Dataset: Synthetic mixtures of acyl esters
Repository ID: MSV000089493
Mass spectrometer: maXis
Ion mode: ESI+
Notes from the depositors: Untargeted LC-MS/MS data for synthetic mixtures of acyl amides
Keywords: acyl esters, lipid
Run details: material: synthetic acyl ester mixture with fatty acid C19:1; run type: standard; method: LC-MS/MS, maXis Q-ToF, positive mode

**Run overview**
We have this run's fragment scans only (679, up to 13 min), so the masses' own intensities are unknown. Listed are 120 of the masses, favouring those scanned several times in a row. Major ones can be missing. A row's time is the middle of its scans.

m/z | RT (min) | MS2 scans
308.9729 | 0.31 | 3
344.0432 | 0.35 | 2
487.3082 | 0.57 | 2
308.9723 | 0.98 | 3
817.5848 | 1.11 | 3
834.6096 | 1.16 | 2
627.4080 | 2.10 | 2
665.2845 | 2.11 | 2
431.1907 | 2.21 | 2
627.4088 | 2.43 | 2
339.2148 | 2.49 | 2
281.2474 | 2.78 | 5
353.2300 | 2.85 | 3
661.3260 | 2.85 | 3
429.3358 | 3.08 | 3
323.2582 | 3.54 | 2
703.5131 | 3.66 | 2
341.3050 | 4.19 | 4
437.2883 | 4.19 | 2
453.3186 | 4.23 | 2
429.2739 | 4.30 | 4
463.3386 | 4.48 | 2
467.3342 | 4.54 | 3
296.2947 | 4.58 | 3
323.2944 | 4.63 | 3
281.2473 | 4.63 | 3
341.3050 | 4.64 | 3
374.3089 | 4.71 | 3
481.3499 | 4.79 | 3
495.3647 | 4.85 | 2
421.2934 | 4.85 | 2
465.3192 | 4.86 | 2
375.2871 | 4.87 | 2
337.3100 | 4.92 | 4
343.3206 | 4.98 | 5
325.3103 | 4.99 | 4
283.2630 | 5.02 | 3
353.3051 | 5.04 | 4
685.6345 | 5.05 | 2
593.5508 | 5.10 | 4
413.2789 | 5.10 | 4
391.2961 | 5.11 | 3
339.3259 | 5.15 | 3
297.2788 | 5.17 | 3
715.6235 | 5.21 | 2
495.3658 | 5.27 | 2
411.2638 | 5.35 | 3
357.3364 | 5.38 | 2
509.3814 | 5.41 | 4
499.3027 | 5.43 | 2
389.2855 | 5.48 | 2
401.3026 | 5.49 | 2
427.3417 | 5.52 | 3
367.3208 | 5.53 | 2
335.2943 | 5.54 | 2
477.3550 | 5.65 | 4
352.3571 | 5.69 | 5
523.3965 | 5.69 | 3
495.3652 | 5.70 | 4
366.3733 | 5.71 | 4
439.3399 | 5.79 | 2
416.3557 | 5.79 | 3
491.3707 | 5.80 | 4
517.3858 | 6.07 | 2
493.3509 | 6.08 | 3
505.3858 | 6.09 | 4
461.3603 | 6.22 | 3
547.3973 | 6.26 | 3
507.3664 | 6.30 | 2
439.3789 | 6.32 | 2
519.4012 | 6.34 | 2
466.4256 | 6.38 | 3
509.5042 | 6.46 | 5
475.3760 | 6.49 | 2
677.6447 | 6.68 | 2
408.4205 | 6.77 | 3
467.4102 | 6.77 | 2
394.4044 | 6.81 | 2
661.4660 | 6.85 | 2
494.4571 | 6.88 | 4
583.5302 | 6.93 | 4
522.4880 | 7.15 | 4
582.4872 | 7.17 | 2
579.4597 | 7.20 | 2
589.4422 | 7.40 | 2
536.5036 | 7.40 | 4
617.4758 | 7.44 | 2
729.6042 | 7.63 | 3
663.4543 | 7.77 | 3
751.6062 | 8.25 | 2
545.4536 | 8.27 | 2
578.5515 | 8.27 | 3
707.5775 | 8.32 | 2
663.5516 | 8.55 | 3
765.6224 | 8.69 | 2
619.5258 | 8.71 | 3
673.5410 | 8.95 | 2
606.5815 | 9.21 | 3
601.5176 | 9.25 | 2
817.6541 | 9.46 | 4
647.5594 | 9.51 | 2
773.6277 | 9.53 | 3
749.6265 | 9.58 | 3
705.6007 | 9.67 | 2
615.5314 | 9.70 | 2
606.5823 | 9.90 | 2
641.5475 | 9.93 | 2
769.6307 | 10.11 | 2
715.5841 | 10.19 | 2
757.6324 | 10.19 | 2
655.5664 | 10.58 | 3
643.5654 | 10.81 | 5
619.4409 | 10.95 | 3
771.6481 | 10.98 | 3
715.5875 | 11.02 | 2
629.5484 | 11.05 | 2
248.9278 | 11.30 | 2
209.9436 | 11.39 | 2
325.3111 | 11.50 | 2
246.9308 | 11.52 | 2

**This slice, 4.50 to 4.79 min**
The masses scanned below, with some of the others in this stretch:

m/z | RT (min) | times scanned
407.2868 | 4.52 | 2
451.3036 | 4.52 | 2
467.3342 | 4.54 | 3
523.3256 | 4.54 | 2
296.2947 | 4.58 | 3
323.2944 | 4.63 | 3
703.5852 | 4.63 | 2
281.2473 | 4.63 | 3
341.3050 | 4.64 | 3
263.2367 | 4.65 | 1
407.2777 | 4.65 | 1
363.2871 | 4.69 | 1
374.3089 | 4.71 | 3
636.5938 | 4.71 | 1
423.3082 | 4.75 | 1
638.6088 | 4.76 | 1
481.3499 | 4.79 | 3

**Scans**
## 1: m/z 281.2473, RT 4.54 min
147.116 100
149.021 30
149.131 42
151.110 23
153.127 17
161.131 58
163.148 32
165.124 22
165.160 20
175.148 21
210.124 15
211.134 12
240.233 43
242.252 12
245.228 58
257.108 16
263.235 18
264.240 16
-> Composition C18H33O2+; not identified further. A better scan would help confirm this. Much of the strong signal is not assigned to this ion.

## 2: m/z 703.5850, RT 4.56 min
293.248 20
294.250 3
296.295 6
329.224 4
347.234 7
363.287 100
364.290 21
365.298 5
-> Ion formula probably C42H80NaO6+. Another ion of the same compound would help confirm this.
Fragment ions: 293.248 C19H33O2+; 363.287 C21H40NaO3+

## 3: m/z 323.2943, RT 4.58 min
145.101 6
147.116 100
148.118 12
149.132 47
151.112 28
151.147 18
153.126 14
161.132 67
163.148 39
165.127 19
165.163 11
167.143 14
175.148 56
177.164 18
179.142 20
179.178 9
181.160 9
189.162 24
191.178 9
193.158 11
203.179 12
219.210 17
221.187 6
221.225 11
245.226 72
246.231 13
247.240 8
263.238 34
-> A weak lead: FA 18:2 ester of isopropanol, C21H38O2, [M+H]+.
Fragment ions: 145.101 C11H13+; 147.116 C11H15+; 151.112 C10H15O+ (C11H24O lost); 151.147 C11H19+ (C10H20O2 lost); 161.132 C12H17+; 163.148 C12H19+ (C9H20O2 lost); 165.127 C11H17O+ (C10H22O lost); 165.163 C12H21+ (C9H18O2 lost); 167.143 C11H19O+ (C10H20O lost); 175.148 C13H19+; 177.164 C13H21+ (C8H18O2 lost); 179.142 C12H19O+ (C9H20O lost); 193.158 C13H21O+ (C8H18O lost); 219.210 C16H27+ (C5H12O2 lost); 221.225 C16H29+ (C5H10O2 lost); 245.226 C18H29+; 263.238 C18H31O+ (C3H8O lost)

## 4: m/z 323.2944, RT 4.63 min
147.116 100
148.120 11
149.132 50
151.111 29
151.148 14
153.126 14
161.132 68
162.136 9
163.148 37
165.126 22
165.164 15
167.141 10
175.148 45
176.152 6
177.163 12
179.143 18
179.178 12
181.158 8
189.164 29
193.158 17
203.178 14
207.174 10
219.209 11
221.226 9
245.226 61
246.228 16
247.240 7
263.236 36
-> A weak lead: FA 18:2 ester of isopropanol, C21H38O2, [M+H]+.
Fragment ions: 147.116 C11H15+; 151.111 C10H15O+ (C11H24O lost); 151.148 C11H19+ (C10H20O2 lost); 153.126 C10H17O+ (C11H22O lost); 161.132 C12H17+; 163.148 C12H19+ (C9H20O2 lost); 165.126 C11H17O+ (C10H22O lost); 165.164 C12H21+ (C9H18O2 lost); 175.148 C13H19+; 177.163 C13H21+ (C8H18O2 lost); 179.143 C12H19O+ (C9H20O lost); 179.178 C13H23+ (C8H16O2 lost); 181.158 C12H21O+ (C9H18O lost); 193.158 C13H21O+ (C8H18O lost); 207.174 C14H23O+ (C7H16O lost); 221.226 C16H29+ (C5H10O2 lost); 245.226 C18H29+; 263.236 C18H31O+ (C3H8O lost)

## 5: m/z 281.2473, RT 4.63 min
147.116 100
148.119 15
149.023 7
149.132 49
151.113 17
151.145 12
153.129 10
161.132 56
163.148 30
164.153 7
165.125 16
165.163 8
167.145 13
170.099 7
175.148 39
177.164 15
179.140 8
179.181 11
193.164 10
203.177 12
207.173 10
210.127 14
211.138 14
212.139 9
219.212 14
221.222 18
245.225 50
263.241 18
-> Ion formula probably C18H33O2+. May be an in-source fragment.

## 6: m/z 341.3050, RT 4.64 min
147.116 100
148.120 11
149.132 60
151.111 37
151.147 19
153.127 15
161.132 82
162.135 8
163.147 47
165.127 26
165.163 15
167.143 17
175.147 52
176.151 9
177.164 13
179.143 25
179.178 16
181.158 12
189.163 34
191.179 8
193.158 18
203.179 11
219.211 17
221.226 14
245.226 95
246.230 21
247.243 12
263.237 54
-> Likely formula C21H40O3 ([M+H]+, ion C21H41O3+). Likely class: Fatty Acyls.
Fragment ions: 147.116 C11H15+; 151.111 C10H15O+; 151.147 C11H19+ (C10H22O3 lost); 153.127 C10H17O+ (C11H24O2 lost); 161.132 C12H17+; 163.147 C12H19+; 165.127 C11H17O+; 165.163 C12H21+ (C9H20O3 lost); 167.143 C11H19O+ (C10H22O2 lost); 175.147 C13H19+; 177.164 C13H21+; 179.143 C12H19O+; 181.158 C12H21O+ (C9H20O2 lost); 221.226 C16H29+ (C5H12O3 lost); 245.226 C18H29+; 247.243 C18H31+; 263.237 C18H31O+
Possible structures for C21H40O3 [M+H]+ (probability): 12-propan-2-yloxyoctadec-9-enoic acid, CCCCCCC(CC=CCCCCCCCC(=O)O)OC(C)C: 0.10; none of these: 0.90

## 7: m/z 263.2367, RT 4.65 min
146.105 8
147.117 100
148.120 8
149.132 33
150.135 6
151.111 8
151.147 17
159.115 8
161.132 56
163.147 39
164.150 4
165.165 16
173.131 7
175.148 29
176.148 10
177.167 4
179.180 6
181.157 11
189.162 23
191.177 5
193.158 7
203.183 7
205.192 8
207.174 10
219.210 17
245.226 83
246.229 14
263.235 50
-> Composition C18H31O+; not identified further.
Fragment ions: 147.117 C11H15+ (C7H16O lost); 151.111 C10H15O+ (C8H16 lost); 151.147 C11H19+ (C7H12O lost); 161.132 C12H17+ (C6H14O lost); 163.147 C12H19+ (C6H12O lost); 175.148 C13H19+ (C5H12O lost); 193.158 C13H21O+ (C5H10 lost); 207.174 C14H23O+ (C4H8 lost); 219.210 C16H27+ (C2H4O lost); 245.226 C18H29+ (H2O lost); 263.235 precursor

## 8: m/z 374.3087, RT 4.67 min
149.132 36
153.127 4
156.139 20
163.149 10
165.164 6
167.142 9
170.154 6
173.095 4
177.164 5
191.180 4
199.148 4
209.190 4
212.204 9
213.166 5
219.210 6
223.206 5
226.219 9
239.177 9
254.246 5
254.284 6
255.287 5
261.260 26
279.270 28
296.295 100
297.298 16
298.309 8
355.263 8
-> Fragments with one fitting formula: 170.154 C10H20NO+, 165.164 C12H21+.

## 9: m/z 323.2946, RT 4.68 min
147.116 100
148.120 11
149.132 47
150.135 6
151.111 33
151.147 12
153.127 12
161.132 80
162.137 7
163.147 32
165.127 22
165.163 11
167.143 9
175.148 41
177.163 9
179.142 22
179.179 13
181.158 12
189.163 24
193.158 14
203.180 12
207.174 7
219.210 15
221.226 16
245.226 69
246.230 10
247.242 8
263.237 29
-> Appears at about the same time as scan 6, and together they fit one molecule, C21H40O3, as [M+H]+ there and [M+H-H2O]+ here. The ion is then C21H39O2+.
Fragment ions: 147.116 C11H15+; 151.111 C10H15O+ (C11H24O lost); 151.147 C11H19+ (C10H20O2 lost); 153.127 C10H17O+ (C11H22O lost); 161.132 C12H17+; 163.147 C12H19+ (C9H20O2 lost); 165.127 C11H17O+ (C10H22O lost); 165.163 C12H21+ (C9H18O2 lost); 167.143 C11H19O+ (C10H20O lost); 175.148 C13H19+; 177.163 C13H21+ (C8H18O2 lost); 179.142 C12H19O+ (C9H20O lost); 179.179 C13H23+ (C8H16O2 lost); 181.158 C12H21O+ (C9H18O lost); 193.158 C13H21O+ (C8H18O lost); 207.174 C14H23O+ (C7H16O lost); 219.210 C16H27+ (C5H12O2 lost); 221.226 C16H29+ (C5H10O2 lost); 245.226 C18H29+; 247.242 C18H31+ (C3H8O2 lost); 263.237 C18H31O+ (C3H8O lost)

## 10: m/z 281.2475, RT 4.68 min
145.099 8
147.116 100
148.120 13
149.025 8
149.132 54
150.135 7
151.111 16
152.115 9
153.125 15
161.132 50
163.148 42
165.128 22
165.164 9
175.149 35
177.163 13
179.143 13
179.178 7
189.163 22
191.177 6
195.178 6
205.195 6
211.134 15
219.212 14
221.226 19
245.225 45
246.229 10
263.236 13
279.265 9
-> Likely formula C18H32O2 ([M+H]+, ion C18H33O2+).
Fragment ions: 147.116 C11H15+; 151.111 C10H15O+ (C8H18O lost); 163.148 C12H19+ (C6H14O2 lost); 165.128 C11H17O+ (C7H16O lost); 165.164 C12H21+ (C6H12O2 lost); 177.163 C13H21+ (C5H12O2 lost); 179.143 C12H19O+ (C6H14O lost); 179.178 C13H23+ (C5H10O2 lost); 205.195 C15H25+ (C3H8O2 lost); 221.226 C16H29+ (C2H4O2 lost); 245.225 C18H29+ (2 H2O lost); 263.236 C18H31O+ (H2O lost)

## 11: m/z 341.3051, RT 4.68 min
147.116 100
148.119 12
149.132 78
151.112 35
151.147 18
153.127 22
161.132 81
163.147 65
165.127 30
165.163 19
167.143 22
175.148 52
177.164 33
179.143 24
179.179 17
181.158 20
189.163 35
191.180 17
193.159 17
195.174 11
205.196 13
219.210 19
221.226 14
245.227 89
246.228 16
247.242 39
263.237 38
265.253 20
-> Likely formula C21H40O3 ([M+H]+, ion C21H41O3+). Likely class: Fatty Acyls.
Fragment ions: 147.116 C11H15+; 151.112 C10H15O+; 153.127 C10H17O+ (C11H24O2 lost); 161.132 C12H17+; 163.147 C12H19+; 165.127 C11H17O+; 165.163 C12H21+ (C9H20O3 lost); 167.143 C11H19O+ (C10H22O2 lost); 175.148 C13H19+; 177.164 C13H21+; 179.143 C12H19O+; 179.179 C13H23+ (C8H18O3 lost); 181.158 C12H21O+ (C9H20O2 lost); 195.174 C13H23O+ (C8H18O2 lost); 221.226 C16H29+ (C5H12O3 lost); 245.227 C18H29+; 247.242 C18H31+; 263.237 C18H31O+; 265.253 C18H33O+ (C3H8O2 lost)
Possible structures for C21H40O3 [M+H]+ (probability): 12-propan-2-yloxyoctadec-9-enoic acid, CCCCCCC(CC=CCCCCCCCC(=O)O)OC(C)C: 0.10; none of these: 0.90

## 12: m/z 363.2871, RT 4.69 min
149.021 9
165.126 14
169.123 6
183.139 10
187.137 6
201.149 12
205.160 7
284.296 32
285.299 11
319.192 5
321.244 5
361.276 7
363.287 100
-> Comes out with scan 6, and together they fit one molecule, C21H40O3, as [M+H]+ there and [M+Na]+ here. So this ion is probably C21H40NaO3+.

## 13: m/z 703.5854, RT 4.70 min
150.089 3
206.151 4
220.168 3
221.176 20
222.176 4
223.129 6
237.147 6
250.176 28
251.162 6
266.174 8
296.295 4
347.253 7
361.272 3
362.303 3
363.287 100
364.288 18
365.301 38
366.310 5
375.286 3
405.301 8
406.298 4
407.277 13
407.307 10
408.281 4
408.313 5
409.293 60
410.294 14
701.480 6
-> Comes out with scan 6, and the two masses fit one molecule, C21H40O3, as [M+H]+ there and [2M+Na]+ here. Going by this scan only: Ion formula probably C44H79O6+.

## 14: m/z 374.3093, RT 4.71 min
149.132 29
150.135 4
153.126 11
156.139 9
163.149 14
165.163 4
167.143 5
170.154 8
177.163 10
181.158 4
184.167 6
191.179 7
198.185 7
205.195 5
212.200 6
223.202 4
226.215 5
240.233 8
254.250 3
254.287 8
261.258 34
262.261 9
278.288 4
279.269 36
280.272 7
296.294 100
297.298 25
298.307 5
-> Fragments with one fitting formula: 170.154 C10H20NO+, 163.149 C12H19+, 156.139 C9H18NO+.

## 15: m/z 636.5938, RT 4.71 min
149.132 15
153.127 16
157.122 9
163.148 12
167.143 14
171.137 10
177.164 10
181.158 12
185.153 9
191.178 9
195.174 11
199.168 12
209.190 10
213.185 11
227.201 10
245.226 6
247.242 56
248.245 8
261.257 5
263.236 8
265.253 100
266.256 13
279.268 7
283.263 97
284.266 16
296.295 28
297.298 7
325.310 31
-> Ion formula probably C40H78NO4+.
Fragment ions: 153.127 C10H17O+; 157.122 C9H17O2+; 163.148 C12H19+; 167.143 C11H19O+; 171.137 C10H19O2+; 177.164 C13H21+; 181.158 C12H21O+; 185.153 C11H21O2+; 191.178 C14H23+; 195.174 C13H23O+; 199.168 C12H23O2+; 209.190 C14H25O+; 213.185 C13H25O2+; 227.201 C14H27O2+; 245.226 C18H29+; 247.242 C18H31+; 261.257 C19H33+; 263.236 C18H31O+; 265.253 C18H33O+; 279.268 C19H35O+; 283.263 C18H35O2+; 296.295 C19H38NO+; 325.310 C21H41O2+

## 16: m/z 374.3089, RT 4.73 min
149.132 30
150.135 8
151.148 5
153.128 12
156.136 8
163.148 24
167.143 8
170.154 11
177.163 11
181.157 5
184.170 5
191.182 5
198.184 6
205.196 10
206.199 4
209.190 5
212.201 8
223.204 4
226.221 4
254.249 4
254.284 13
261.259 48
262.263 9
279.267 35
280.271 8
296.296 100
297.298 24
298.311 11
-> Fragments with one fitting formula: 170.154 C10H20NO+, 167.143 C11H19O+, 163.148 C12H19+, 151.148 C11H19+.

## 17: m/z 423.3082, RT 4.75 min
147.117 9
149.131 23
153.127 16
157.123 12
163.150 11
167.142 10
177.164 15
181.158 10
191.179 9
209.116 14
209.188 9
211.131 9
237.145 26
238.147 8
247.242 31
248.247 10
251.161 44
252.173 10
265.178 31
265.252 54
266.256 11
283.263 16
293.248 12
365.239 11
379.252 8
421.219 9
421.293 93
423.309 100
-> Ion formula probably C23H44NaO5+. A better scan would help confirm this.
Fragment ions: 147.117 C11H15+; 153.127 C10H17O+; 177.164 C13H21+; 181.158 C12H21O+; 191.179 C14H23+; 211.131 C12H19O3+; 237.145 C12H22NaO3+ (C11H22O2 lost); 247.242 C18H31+; 251.161 C13H24NaO3+ (C10H20O2 lost); 265.178 C14H26NaO3+ (C9H18O2 lost); 265.252 C18H33O+ (C5H11NaO4 lost); 283.263 C18H35O2+ (C5H9NaO3 lost); 293.248 C19H33O2+; 423.309 precursor

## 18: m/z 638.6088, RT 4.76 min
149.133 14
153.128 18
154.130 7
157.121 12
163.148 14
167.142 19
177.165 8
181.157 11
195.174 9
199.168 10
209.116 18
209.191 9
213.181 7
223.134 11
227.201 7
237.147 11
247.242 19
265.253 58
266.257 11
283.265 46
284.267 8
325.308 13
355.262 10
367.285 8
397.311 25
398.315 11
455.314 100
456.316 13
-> Likely formula C40H76O4 ([M+NH4]+, ion C40H80NO4+).

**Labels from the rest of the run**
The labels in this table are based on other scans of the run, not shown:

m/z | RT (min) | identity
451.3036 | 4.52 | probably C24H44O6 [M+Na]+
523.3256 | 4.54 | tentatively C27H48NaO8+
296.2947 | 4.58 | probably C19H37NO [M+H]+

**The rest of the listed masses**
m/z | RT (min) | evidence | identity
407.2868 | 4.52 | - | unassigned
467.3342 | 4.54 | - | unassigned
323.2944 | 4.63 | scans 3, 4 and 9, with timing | tentatively FA 18:2 ester of isopropanol, C21H38O2 [M+H]+, though it may just be [M+H-H2O]+ of the molecule that gives 341.3050 (C21H40O3)
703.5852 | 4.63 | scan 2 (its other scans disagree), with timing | probably [2M+Na]+ of the molecule that gives 341.3050 (C21H40O3)
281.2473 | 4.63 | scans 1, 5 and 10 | probably C18H32O2 [M+H]+
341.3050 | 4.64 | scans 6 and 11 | probably C21H40O3 [M+H]+
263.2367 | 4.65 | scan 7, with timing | probably [M+H-H2O]+ of the molecule that gives 281.2473 (C18H32O2)
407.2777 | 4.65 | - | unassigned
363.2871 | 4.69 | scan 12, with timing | probably [M+Na]+ of the molecule that gives 341.3050 (C21H40O3)
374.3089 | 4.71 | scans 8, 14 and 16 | unassigned
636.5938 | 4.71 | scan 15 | tentatively C40H78NO4+
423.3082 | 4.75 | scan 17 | tentatively C23H44NaO5+
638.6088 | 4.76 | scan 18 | probably C40H76O4 [M+NH4]+
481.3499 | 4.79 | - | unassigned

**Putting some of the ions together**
- At 4.63 min, 2 masses probably come from one molecule, C18H32O2: 281.2473 [M+H]+ and 263.2367 [M+H-H2O]+.
- At 4.64 min, 3 masses probably come from one molecule, C21H40O3: 341.3050 [M+H]+, 363.2871 [M+Na]+ and 703.5852 [2M+Na]+.